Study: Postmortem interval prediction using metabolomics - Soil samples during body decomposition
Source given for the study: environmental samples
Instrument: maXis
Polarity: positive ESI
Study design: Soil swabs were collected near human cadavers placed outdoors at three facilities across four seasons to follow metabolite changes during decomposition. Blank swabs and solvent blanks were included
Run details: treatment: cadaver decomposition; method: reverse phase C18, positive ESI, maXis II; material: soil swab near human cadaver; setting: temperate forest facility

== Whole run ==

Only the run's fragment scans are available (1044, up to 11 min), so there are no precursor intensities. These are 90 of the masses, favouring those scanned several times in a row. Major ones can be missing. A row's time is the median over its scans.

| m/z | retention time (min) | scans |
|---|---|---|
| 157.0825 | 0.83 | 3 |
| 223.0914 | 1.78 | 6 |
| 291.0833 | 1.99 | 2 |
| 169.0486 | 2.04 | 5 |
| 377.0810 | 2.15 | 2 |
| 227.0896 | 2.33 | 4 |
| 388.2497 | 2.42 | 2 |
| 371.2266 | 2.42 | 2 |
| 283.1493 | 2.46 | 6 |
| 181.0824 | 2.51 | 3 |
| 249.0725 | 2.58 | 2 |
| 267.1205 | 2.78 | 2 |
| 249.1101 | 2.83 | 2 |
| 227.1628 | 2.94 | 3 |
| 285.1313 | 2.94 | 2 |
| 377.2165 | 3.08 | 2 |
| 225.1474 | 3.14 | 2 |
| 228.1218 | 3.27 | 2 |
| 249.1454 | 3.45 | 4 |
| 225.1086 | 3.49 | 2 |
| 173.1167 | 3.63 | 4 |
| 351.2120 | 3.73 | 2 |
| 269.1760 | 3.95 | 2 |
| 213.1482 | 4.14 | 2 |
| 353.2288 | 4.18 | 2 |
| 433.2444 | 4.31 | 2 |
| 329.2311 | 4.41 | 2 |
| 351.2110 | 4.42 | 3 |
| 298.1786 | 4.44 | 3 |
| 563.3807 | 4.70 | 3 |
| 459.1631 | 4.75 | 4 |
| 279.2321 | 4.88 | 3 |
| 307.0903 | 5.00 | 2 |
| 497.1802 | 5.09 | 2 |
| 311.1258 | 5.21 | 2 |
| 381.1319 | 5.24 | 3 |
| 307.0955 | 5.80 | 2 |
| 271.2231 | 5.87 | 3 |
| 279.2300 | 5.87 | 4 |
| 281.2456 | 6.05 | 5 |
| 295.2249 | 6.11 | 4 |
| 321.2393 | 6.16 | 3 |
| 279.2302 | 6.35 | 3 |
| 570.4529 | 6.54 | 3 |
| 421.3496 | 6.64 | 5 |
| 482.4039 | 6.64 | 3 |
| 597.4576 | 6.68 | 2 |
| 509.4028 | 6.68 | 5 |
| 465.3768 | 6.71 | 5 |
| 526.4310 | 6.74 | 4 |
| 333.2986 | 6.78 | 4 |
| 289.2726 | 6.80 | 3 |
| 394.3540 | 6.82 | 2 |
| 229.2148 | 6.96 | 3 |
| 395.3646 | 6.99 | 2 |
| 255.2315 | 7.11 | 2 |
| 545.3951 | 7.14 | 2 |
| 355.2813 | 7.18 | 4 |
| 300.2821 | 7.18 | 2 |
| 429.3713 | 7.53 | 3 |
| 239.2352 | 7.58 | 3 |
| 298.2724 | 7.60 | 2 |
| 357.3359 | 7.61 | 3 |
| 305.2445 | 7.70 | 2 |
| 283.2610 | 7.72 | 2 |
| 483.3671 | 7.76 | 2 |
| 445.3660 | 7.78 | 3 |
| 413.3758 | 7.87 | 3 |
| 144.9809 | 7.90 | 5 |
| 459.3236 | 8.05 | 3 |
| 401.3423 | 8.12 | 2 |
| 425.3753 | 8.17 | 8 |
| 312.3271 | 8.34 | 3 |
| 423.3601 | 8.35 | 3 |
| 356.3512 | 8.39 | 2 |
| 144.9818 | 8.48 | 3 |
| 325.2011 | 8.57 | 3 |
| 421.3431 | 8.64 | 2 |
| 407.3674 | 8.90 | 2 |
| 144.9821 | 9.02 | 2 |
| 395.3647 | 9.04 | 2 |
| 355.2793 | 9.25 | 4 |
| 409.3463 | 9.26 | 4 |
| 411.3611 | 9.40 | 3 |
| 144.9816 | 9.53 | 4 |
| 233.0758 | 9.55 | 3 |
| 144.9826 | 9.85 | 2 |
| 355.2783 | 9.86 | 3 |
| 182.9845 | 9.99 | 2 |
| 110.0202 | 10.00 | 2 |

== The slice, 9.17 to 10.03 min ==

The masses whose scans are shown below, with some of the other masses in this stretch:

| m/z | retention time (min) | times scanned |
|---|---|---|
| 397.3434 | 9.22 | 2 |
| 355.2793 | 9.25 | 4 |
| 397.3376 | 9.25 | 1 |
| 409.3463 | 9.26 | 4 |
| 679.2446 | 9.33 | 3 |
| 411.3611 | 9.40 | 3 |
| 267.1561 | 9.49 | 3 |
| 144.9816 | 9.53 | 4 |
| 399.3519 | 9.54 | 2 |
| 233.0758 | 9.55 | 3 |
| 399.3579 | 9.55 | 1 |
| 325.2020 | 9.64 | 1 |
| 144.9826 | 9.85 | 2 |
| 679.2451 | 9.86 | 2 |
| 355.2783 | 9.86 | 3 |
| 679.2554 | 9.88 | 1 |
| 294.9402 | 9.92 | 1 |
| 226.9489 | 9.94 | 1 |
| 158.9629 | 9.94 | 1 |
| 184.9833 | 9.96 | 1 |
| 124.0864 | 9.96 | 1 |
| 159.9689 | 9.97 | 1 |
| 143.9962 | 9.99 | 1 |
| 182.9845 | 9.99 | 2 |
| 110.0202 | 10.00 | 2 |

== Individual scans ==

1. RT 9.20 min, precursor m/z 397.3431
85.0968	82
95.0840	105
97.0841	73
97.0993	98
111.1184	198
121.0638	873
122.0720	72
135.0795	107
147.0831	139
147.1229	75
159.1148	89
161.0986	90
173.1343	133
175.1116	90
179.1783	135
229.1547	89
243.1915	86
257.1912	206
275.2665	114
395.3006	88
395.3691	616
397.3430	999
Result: Best ion formula, uncertain: C28H45O+. This scan alone may not settle the call.
Candidates for C28H44O [M+H]+, with the chance of each: Ergosterol, CC(C)C(C)C=CC(C)C1CCC2C3=CC=C4CC(O)CCC4(C)C3CCC21C 14% | ergosta-5,7,24(28)-trien-3beta-ol, C=C(CCC(C)C1CCC2C3=CC=C4CC(O)CCC4(C)C3CCC21C)C(C)C 7% | Vitamin D2, C=C1CCC(O)CC1=CC=C1CCCC2(C)C1CCC2C(C)C=CC(C)C(C)C 5% | CC(C)C(C)C=CC(C)C1CCC2C3CC(=O)C45CC4CCC5(C)C3CCC12C 4% | other 70%

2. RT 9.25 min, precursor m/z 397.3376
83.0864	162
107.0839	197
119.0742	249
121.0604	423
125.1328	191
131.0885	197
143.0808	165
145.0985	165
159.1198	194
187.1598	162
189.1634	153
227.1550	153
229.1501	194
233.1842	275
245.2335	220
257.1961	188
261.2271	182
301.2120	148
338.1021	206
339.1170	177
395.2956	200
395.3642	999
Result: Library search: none. No formula scored well. Fragments with one fitting formula: 125.1328 C9H17+, 83.0864 C6H11+.

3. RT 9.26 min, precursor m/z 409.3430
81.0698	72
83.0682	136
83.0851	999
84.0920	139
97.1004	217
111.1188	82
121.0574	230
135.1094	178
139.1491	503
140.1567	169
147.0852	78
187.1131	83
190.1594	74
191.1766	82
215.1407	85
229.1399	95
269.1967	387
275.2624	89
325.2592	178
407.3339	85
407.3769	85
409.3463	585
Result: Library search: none. Tentative formulas, best first: C24H45N2O3+ 0.20. Fragments with one fitting formula: 139.1491 C10H19+, 97.1004 C7H13+, 83.0851 C6H11+.

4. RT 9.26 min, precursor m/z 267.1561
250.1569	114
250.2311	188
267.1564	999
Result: Best ion formula, uncertain: C15H23O4+. This scan alone may not settle the call.

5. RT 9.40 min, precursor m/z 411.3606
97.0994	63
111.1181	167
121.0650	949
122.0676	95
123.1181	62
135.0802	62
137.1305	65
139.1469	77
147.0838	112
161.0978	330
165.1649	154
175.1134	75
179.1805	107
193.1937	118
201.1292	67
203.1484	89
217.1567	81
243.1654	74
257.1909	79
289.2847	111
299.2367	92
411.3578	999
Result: Assigned ions: 161.0978 C11H13O+, 121.0650 C8H9O+, 111.1181 C8H15+. Best ion formula, uncertain: C29H47O+.

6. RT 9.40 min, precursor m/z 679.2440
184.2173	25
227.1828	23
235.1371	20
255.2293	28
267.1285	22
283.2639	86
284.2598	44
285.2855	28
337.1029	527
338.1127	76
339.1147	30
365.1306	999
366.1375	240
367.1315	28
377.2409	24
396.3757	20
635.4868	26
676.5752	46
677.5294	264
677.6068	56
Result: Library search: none. No formula scored well.

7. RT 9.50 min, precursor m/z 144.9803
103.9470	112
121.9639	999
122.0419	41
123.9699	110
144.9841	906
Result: Reads as inorganic or metal-containing ion. This scan alone may not settle the call.

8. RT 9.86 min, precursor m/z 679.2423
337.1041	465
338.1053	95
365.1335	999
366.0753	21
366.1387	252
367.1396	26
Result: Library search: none. Tentative formulas, best first: C29H43O18+ 0.43.

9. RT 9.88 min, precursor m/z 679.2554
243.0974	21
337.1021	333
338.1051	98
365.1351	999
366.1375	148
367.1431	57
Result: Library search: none. Tentative formulas, best first: C31H44NaO15+ 0.15.

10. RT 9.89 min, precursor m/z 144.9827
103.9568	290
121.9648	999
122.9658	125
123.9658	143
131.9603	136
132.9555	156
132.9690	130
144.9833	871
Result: Probably not a sample metabolite as such: chromium adduct ion, CrC2H7NO3+.

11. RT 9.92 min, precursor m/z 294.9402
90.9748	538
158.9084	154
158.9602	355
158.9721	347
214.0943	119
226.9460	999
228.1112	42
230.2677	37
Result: Reads as salt cluster ion.

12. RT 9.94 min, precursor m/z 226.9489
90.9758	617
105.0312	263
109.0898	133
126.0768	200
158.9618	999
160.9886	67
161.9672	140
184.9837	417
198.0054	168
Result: Reads as salt cluster ion.

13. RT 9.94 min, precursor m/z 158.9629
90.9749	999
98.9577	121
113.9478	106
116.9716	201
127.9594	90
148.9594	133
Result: Reads as salt cluster ion. This scan alone may not settle the call.

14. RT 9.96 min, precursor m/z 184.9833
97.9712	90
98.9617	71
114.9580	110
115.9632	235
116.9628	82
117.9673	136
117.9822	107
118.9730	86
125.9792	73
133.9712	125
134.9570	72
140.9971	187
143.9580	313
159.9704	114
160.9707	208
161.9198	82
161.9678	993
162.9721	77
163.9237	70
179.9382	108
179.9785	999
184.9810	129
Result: Reads as inorganic or metal-containing ion. This scan alone may not settle the call.

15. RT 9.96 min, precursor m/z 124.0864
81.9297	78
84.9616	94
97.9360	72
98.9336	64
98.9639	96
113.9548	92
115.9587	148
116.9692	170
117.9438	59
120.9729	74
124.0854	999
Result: Reads as inorganic or metal-containing ion. This scan alone may not settle the call.

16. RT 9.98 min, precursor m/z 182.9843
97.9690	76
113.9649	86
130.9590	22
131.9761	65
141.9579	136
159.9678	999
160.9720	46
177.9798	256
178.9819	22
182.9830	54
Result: Reads as inorganic or metal-containing ion.

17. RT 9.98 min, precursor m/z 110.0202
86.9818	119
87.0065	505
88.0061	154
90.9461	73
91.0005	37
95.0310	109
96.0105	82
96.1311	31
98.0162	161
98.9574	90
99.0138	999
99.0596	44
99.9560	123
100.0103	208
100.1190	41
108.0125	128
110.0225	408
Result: Reads as inorganic or metal-containing ion. This scan alone may not settle the call.

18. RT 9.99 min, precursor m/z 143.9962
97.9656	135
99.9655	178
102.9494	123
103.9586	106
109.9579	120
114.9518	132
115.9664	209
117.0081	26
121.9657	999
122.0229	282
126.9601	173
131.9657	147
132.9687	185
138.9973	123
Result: Reads as inorganic or metal-containing ion. This scan alone may not settle the call.

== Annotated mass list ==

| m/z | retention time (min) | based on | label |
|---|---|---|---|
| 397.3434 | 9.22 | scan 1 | tentatively C28H45O+ |
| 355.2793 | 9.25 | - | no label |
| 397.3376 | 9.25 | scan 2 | no label |
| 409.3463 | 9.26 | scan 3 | no label |
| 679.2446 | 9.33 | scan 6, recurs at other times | no label (perhaps background, or a peak's tail) |
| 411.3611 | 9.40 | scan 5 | tentatively C29H47O+ |
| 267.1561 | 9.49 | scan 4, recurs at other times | tentatively C15H23O4+ (perhaps background, or a peak's tail) |
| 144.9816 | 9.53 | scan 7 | probably an inorganic or metal-containing ion |
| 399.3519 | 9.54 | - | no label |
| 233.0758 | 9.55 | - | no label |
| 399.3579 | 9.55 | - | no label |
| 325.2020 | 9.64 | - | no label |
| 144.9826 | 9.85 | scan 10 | probably a chromium adduct ion |
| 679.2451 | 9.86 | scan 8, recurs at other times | no label (perhaps background, or a peak's tail) |
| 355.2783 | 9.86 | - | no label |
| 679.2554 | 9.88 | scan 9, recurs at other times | no label (perhaps background, or a peak's tail) |
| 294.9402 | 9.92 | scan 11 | probably a salt cluster ion |
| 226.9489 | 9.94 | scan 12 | probably a salt cluster ion |
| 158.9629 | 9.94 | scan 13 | probably a salt cluster ion |
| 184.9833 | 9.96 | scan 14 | probably an inorganic or metal-containing ion |
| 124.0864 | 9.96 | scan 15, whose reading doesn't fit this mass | no label |
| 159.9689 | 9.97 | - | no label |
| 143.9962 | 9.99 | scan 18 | probably an inorganic or metal-containing ion |
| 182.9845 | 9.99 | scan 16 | probably an inorganic or metal-containing ion |
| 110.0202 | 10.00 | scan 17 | probably an inorganic or metal-containing ion |